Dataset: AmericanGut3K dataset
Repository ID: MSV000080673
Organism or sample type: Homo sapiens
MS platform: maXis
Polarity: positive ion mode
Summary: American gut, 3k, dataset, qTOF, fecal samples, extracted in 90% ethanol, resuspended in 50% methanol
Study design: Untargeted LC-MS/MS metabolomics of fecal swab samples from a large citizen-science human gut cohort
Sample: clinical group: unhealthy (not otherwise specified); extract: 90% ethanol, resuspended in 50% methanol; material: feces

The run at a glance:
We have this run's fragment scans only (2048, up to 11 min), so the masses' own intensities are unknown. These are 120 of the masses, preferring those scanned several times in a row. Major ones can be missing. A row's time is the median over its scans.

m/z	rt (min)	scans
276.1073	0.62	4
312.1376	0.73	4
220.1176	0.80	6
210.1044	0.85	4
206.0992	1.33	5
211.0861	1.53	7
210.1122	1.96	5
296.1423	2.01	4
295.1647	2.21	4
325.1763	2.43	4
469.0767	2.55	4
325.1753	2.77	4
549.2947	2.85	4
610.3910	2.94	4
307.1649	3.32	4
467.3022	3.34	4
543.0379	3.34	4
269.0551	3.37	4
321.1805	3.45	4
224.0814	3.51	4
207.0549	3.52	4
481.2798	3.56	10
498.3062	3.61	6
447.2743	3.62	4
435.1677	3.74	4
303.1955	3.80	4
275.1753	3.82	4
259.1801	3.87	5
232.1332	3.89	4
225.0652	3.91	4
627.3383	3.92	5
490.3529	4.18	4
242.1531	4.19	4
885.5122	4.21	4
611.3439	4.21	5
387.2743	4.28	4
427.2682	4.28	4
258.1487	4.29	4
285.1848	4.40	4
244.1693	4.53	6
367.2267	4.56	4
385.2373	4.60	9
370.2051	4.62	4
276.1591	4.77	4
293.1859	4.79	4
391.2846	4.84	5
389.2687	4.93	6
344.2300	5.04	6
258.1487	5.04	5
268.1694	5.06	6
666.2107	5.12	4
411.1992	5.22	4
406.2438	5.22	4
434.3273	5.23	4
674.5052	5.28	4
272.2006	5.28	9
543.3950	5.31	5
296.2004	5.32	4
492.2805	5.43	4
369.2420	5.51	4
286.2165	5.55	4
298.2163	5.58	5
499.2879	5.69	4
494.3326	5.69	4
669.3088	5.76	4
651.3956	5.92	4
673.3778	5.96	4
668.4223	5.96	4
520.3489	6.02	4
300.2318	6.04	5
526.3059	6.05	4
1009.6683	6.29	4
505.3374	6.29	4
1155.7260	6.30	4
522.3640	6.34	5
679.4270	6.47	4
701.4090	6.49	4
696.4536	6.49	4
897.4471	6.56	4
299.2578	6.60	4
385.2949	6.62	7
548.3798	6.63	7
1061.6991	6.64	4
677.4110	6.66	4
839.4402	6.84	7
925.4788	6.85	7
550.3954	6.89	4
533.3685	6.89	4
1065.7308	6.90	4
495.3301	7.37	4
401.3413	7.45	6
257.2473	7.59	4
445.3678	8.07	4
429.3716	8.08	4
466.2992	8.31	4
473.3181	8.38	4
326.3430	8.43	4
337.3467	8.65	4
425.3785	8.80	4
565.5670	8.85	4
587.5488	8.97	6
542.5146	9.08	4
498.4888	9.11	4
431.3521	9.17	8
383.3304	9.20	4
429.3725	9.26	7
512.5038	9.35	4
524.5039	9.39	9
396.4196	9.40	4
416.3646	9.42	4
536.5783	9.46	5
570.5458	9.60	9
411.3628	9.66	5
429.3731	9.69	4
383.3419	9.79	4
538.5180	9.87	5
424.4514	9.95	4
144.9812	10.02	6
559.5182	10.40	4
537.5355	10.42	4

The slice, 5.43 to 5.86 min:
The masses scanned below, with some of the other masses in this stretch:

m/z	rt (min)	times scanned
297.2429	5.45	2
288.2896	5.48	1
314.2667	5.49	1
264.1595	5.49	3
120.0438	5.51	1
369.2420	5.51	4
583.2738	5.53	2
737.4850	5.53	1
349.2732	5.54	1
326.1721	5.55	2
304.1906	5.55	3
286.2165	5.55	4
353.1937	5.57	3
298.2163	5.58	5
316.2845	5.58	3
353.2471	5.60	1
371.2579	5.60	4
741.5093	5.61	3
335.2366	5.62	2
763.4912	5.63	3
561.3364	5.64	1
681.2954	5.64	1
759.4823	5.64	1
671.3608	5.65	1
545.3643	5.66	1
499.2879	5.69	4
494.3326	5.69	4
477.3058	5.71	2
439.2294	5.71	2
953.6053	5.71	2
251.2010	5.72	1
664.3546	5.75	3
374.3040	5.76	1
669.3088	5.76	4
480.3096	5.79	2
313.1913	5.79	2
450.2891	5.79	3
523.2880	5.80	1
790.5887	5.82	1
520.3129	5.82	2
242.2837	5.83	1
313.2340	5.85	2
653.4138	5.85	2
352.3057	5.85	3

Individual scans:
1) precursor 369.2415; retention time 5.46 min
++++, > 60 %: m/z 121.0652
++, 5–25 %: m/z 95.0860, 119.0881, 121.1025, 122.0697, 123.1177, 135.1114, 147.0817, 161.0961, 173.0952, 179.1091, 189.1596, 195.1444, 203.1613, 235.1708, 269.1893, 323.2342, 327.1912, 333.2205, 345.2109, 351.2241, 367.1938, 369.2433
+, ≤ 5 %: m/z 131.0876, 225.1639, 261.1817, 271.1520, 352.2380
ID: Likely formula C24H32O3 ([M+H]+, ion C24H33O3+). Estimated probability 0.79.
Fragment ions: 369.2433 = C24H33O3+ (precursor); 333.2205 = C24H29O+ (loss of 2 H2O); 269.1893 = C19H25O+ (loss of C5H8O2); 225.1639 = C17H21+ (loss of C7H12O3); 173.0952 = C12H13O+ (loss of C12H20O2); 161.0961 = C11H13O+; 121.0652 = C8H9O+; 95.0860 = C7H11+

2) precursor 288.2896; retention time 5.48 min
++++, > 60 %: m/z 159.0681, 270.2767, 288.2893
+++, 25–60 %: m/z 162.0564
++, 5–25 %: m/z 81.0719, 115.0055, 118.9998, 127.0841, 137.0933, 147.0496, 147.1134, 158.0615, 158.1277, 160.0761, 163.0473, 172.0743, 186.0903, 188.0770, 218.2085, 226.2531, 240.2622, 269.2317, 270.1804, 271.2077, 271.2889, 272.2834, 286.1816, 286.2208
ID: Tentative composition C17H38NO2+.

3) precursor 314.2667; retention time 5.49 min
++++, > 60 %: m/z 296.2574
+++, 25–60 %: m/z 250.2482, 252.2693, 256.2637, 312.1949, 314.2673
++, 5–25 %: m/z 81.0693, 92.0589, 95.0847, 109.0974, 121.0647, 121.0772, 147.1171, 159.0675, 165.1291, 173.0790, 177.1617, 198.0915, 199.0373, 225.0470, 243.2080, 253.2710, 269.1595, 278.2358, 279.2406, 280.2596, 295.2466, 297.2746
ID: Low-mass fragments fit 95.0847 C7H11+, 81.0693 C6H9+.

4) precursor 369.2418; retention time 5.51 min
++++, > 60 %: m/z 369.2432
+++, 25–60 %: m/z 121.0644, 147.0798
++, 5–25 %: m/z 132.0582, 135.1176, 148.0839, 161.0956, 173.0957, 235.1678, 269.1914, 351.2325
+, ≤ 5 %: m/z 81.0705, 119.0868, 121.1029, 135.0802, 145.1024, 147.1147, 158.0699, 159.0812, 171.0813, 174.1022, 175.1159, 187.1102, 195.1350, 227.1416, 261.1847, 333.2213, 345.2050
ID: Composition C24H33O3+; not identified further. Estimated probability 1.00. Class: Steroids and steroid derivatives.
Fragment ions: 369.2432 = C24H33O3+ (precursor); 351.2325 = C24H31O2+ (loss of H2O); 333.2213 = C24H29O+ (loss of 2 H2O); 261.1847 = C17H25O2+ (loss of C7H8O); 235.1678 = C15H23O2+ (loss of C9H10O); 227.1416 = C16H19O+ (loss of C8H14O2); 173.0957 = C12H13O+ (loss of C12H20O2); 161.0956 = C11H13O+; 147.0798 = C10H11O+; 135.1176 = C10H15+; 135.0802 = C9H11O+; 121.0644 = C8H9O+; 81.0705 = C6H9+
Chance of each structure: 0.17 3-Oxochola-1,4,6-trien-24-oic acid, CC(CCC(=O)O)C1CCC2C3C=CC4=CC(=O)C=CC4(C)C3CCC12C as [M+H]+; 0.12 7alpha-Hydroxy-3-oxochola-1,4-dien-24-oic Acid, CC(CCC(=O)O)C1CCC2C3C(O)CC4=CC(=O)C=CC4(C)C3CCC12C as [M+H-H2O]+; 0.71 something else

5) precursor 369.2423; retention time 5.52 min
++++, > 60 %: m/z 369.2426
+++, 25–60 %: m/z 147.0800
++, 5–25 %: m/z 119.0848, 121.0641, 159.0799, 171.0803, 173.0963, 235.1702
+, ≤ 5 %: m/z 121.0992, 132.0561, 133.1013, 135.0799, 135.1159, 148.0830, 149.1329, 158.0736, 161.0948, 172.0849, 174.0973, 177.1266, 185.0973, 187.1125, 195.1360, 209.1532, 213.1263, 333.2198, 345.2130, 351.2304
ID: Composition C24H33O3+; not identified further. Estimated probability 1.00. Class: Steroids and steroid derivatives.
Fragment ions: 369.2426 = C24H33O3+ (precursor); 351.2304 = C24H31O2+ (loss of H2O); 333.2198 = C24H29O+ (loss of 2 H2O); 213.1263 = C15H17O+ (loss of C9H16O2); 173.0963 = C12H13O+ (loss of C12H20O2); 171.0803 = C12H11O+ (loss of C12H22O2); 159.0799 = C11H11O+; 147.0800 = C10H11O+; 135.1159 = C10H15+; 135.0799 = C9H11O+; 121.0641 = C8H9O+; 119.0848 = C9H11+
Chance of each structure: 0.17 3-Oxochola-1,4,6-trien-24-oic acid, CC(CCC(=O)O)C1CCC2C3C=CC4=CC(=O)C=CC4(C)C3CCC12C as [M+H]+; 0.12 7alpha-Hydroxy-3-oxochola-1,4-dien-24-oic Acid, CC(CCC(=O)O)C1CCC2C3C(O)CC4=CC(=O)C=CC4(C)C3CCC12C as [M+H-H2O]+; 0.71 something else

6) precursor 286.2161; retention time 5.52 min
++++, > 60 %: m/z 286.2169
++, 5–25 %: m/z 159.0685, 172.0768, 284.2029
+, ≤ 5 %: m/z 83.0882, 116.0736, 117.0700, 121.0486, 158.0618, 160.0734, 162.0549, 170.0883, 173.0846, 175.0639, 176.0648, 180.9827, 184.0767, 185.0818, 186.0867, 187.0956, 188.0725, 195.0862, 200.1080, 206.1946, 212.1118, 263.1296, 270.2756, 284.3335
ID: Low-mass fragments fit 117.0700 C9H9+.

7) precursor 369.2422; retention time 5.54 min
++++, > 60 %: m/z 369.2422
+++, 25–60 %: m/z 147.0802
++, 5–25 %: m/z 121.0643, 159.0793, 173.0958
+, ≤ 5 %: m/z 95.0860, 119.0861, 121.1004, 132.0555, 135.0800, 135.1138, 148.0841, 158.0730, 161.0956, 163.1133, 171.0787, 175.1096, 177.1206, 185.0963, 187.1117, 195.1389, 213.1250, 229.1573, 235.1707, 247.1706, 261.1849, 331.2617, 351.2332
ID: Composition C24H33O3+; not identified further. Estimated probability 1.00. Class: Steroids and steroid derivatives.
Fragment ions: 369.2422 = C24H33O3+ (precursor); 187.1117 = C13H15O+ (loss of C11H18O2); 185.0963 = C13H13O+ (loss of C11H20O2); 173.0958 = C12H13O+ (loss of C12H20O2); 161.0956 = C11H13O+; 159.0793 = C11H11O+; 147.0802 = C10H11O+; 135.0800 = C9H11O+; 121.1004 = C9H13+; 121.0643 = C8H9O+; 119.0861 = C9H11+; 95.0860 = C7H11+
Chance of each structure: 0.17 3-Oxochola-1,4,6-trien-24-oic acid, CC(CCC(=O)O)C1CCC2C3C=CC4=CC(=O)C=CC4(C)C3CCC12C as [M+H]+; 0.12 7alpha-Hydroxy-3-oxochola-1,4-dien-24-oic Acid, CC(CCC(=O)O)C1CCC2C3C(O)CC4=CC(=O)C=CC4(C)C3CCC12C as [M+H-H2O]+; 0.71 something else

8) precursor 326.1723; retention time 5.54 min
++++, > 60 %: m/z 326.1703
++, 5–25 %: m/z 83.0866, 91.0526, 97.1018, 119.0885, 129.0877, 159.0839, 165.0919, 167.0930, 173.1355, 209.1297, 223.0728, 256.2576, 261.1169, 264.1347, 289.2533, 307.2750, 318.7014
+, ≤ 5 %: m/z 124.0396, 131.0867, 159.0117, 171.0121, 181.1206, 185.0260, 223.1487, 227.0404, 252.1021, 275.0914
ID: Composition C18H25NNaO3+; not identified further. This ion alone may not settle the call.

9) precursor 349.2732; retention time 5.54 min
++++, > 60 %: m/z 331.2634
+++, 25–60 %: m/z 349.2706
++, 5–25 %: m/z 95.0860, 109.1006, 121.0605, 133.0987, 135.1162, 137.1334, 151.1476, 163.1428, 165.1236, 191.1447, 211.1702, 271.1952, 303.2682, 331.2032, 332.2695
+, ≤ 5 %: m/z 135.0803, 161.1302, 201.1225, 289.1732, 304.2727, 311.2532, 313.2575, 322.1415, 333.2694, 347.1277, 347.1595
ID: Composition C22H37O3+; not identified further. Estimated probability 1.00.
Fragment ions: 349.2706 = C22H37O3+ (precursor); 331.2634 = C22H35O2+ (loss of H2O); 303.2682 = C21H35O+ (loss of CH2O2); 151.1476 = C11H19+ (loss of C11H18O3); 135.1162 = C10H15+; 135.0803 = C9H11O+; 109.1006 = C8H13+; 95.0860 = C7H11+

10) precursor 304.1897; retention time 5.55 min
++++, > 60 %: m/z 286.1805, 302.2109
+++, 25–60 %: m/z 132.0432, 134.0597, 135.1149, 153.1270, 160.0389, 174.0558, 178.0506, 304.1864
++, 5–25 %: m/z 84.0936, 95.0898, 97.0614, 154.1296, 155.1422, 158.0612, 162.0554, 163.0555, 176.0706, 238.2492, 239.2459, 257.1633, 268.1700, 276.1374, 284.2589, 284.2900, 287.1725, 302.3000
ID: Tentative composition C18H26NO3+. Estimated probability 0.84.
Fragment ions: 286.1805 = C18H24NO2+ (loss of H2O); 268.1700 = C18H22NO+ (loss of 2 H2O); 176.0706 = C10H10NO2+ (loss of C8H16O); 162.0554 = C9H8NO2+ (loss of C9H18O); 160.0389 = C9H6NO2+ (loss of C9H20O); 155.1422 = C10H19O+ (loss of C8H7NO2); 153.1270 = C10H17O+ (loss of C8H9NO2); 134.0597 = C8H8NO+ (loss of C10H18O2); 132.0432 = C8H6NO+ (loss of C10H20O2)

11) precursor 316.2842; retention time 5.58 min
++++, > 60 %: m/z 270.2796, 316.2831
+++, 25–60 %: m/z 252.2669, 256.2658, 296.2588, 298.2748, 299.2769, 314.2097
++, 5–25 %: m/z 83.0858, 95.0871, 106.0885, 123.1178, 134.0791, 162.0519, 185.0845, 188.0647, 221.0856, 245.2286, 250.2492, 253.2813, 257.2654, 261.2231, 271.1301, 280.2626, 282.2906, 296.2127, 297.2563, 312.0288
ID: Composition C18H38NO3+; not identified further.

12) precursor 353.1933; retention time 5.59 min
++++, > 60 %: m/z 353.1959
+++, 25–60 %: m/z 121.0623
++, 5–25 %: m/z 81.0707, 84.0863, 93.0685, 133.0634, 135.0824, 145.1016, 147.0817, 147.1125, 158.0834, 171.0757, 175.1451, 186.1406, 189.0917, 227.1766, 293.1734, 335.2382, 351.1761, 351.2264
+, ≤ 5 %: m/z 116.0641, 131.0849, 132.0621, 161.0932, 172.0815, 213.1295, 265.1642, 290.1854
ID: Low-mass fragments fit 147.1125 C6H15N2O2+, 145.1016 C11H13+, 131.0849 C10H11+.

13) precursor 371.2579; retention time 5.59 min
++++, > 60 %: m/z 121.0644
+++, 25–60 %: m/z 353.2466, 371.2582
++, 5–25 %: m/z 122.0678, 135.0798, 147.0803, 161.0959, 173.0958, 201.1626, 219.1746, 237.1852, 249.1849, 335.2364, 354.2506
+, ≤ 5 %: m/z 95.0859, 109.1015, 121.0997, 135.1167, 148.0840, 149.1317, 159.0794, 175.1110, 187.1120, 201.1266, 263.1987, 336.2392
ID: Composition C24H35O3+; not identified further. Estimated probability 1.00. Class: Steroids and steroid derivatives.
Fragment ions: 371.2582 = C24H35O3+ (precursor); 353.2466 = C24H33O2+ (loss of H2O); 335.2364 = C24H31O+ (loss of 2 H2O); 249.1849 = C16H25O2+ (loss of C8H10O); 237.1852 = C15H25O2+ (loss of C9H10O); 219.1746 = C15H23O+ (loss of C9H12O2); 201.1626 = C15H21+ (loss of C9H14O3); 173.0958 = C12H13O+ (loss of C12H22O2); 161.0959 = C11H13O+; 147.0803 = C10H11O+; 135.0798 = C9H11O+; 121.0644 = C8H9O+

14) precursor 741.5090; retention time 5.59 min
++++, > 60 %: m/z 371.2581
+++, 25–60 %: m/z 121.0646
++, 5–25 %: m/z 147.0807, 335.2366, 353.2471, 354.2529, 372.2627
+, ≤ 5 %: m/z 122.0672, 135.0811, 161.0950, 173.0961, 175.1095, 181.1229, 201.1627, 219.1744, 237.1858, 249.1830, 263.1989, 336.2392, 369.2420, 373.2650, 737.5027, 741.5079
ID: Composition C48H69O6+; not identified further. Estimated probability 0.99. Class: Steroids and steroid derivatives.
Fragment ions: 371.2581 = C24H35O3+; 353.2471 = C24H33O2+; 335.2366 = C24H31O+; 219.1744 = C15H23O+; 201.1627 = C15H21+; 161.0950 = C11H13O+; 147.0807 = C10H11O+; 121.0646 = C8H9O+

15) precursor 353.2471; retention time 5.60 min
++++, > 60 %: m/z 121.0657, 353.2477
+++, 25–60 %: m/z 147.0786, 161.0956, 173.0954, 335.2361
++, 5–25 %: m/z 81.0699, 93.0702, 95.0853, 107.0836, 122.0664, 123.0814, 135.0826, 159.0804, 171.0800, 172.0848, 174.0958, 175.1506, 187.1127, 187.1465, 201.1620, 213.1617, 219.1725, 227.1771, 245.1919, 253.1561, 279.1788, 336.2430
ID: Tentative composition C24H33O2+. A better scan would help confirm this.

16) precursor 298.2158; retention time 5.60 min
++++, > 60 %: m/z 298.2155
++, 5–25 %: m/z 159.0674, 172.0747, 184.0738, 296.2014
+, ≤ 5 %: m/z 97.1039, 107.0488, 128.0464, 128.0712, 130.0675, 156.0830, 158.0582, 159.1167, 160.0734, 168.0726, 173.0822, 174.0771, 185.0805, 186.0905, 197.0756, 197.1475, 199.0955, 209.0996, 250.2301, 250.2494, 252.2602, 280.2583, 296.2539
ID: Ranked ion formulas (unconfirmed): C20H28NO+ 0.78. The first would be C20H27NO as [M+H]+. Under C20H28NO+: assigned ions: 186.0905 C12H12NO+, 172.0747 C11H10NO+, 159.1167 C12H15+, 107.0488 C7H7O+.

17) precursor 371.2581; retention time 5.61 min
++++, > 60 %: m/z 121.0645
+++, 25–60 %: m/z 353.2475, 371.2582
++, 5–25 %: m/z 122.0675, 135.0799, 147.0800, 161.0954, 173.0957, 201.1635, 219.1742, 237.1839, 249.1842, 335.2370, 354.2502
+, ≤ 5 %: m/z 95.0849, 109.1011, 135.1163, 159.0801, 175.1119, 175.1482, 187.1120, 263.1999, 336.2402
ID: Composition C24H35O3+; not identified further. Estimated probability 1.00. Class: Steroids and steroid derivatives.
Fragment ions: 371.2582 = C24H35O3+ (precursor); 353.2475 = C24H33O2+ (loss of H2O); 335.2370 = C24H31O+ (loss of 2 H2O); 263.1999 = C17H27O2+ (loss of C7H8O); 249.1842 = C16H25O2+ (loss of C8H10O); 237.1839 = C15H25O2+ (loss of C9H10O); 219.1742 = C15H23O+ (loss of C9H12O2); 201.1635 = C15H21+ (loss of C9H14O3); 173.0957 = C12H13O+ (loss of C12H22O2); 161.0954 = C11H13O+; 147.0800 = C10H11O+; 135.0799 = C9H11O+; 121.0645 = C8H9O+

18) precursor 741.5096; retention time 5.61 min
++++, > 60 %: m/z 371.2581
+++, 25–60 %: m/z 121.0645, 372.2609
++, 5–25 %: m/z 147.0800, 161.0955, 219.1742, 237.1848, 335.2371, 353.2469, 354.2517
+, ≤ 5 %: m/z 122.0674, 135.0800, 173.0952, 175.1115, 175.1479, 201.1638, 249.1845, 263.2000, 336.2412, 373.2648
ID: Composition C48H69O6+; not identified further. Estimated probability 0.99. Class: Steroids and steroid derivatives.
Fragment ions: 371.2581 = C24H35O3+; 353.2469 = C24H33O2+; 335.2371 = C24H31O+; 249.1845 = C16H25O2+; 237.1848 = C15H25O2+; 219.1742 = C15H23O+; 173.0952 = C12H13O+; 161.0955 = C11H13O+; 147.0800 = C10H11O+; 121.0645 = C8H9O+

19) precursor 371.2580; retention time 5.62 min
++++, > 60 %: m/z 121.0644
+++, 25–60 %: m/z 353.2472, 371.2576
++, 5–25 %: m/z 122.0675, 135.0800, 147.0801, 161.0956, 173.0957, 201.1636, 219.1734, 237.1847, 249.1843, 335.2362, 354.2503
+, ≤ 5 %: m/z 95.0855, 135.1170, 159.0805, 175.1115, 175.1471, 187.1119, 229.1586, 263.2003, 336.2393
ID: Composition C24H35O3+; not identified further. Estimated probability 1.00. Class: Steroids and steroid derivatives.
Fragment ions: 371.2576 = C24H35O3+ (precursor); 353.2472 = C24H33O2+ (loss of H2O); 335.2362 = C24H31O+ (loss of 2 H2O); 249.1843 = C16H25O2+ (loss of C8H10O); 237.1847 = C15H25O2+ (loss of C9H10O); 219.1734 = C15H23O+ (loss of C9H12O2); 201.1636 = C15H21+ (loss of C9H14O3); 175.1115 = C12H15O+ (loss of C12H20O2); 173.0957 = C12H13O+ (loss of C12H22O2); 161.0956 = C11H13O+; 147.0801 = C10H11O+; 135.0800 = C9H11O+; 121.0644 = C8H9O+

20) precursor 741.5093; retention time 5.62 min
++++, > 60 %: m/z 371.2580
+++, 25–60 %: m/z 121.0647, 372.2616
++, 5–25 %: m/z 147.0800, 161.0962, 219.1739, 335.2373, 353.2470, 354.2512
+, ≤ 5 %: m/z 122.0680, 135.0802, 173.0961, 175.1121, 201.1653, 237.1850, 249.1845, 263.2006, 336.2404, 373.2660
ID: Composition C48H69O6+; not identified further. Estimated probability 0.99. Class: Steroids and steroid derivatives.
Fragment ions: 371.2580 = C24H35O3+; 353.2470 = C24H33O2+; 335.2373 = C24H31O+; 237.1850 = C15H25O2+; 219.1739 = C15H23O+; 161.0962 = C11H13O+; 147.0800 = C10H11O+; 121.0647 = C8H9O+

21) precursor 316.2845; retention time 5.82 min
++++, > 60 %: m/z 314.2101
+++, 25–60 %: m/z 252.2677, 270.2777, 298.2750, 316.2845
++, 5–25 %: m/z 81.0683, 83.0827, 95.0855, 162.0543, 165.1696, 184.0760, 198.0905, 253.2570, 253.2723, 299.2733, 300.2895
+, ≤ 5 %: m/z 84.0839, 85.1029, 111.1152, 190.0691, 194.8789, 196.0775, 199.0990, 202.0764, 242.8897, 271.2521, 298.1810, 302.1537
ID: Likely formula C18H37NO3 ([M+H]+, ion C18H38NO3+).

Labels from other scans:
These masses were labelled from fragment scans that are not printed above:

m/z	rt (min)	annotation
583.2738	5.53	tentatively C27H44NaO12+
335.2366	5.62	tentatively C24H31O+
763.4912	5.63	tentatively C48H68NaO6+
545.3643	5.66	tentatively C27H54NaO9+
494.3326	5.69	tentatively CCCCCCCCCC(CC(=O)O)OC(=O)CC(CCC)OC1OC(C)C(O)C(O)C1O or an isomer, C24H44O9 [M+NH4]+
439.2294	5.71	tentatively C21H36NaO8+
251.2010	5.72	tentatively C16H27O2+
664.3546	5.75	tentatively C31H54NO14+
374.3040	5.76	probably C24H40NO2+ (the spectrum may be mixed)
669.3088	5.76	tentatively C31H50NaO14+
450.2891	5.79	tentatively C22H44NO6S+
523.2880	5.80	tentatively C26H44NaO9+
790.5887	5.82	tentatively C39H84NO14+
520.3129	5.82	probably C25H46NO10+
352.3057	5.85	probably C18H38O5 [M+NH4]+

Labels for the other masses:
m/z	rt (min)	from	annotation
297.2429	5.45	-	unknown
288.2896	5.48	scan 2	tentatively C17H38NO2+
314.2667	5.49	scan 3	unknown
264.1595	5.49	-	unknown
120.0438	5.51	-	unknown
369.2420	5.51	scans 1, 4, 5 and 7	probably C24H32O3 [M+H]+
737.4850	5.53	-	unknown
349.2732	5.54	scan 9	C22H37O3+
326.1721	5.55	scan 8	probably C18H25NNaO3+
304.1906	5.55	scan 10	tentatively C18H26NO3+
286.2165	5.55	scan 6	unknown
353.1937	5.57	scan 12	unknown
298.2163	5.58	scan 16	unknown
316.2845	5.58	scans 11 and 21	probably C18H37NO3 [M+H]+
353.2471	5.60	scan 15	tentatively C24H33O2+
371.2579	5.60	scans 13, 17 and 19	C24H35O3+
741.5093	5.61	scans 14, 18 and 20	C48H69O6+
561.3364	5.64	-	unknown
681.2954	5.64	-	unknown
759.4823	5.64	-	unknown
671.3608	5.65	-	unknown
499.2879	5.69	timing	probably [M+Na]+ of the molecule that gives 494.3326 (C24H44O9)
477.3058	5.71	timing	probably [M+H]+ of the molecule that gives 494.3326 (C24H44O9)
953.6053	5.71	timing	probably [2M+H]+ of the molecule that gives 494.3326 (C24H44O9)
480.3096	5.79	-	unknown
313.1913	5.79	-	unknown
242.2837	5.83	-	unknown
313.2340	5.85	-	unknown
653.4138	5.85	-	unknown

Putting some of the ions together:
- At 5.69 min, 4 masses probably come from one molecule, tentatively CCCCCCCCCC(CC(=O)O)OC(=O)CC(CCC)OC1OC(C)C(O)C(O)C1O or an isomer (C24H44O9): 494.3326 [M+NH4]+, 477.3058 [M+H]+, 499.2879 [M+Na]+ and 953.6053 [2M+H]+.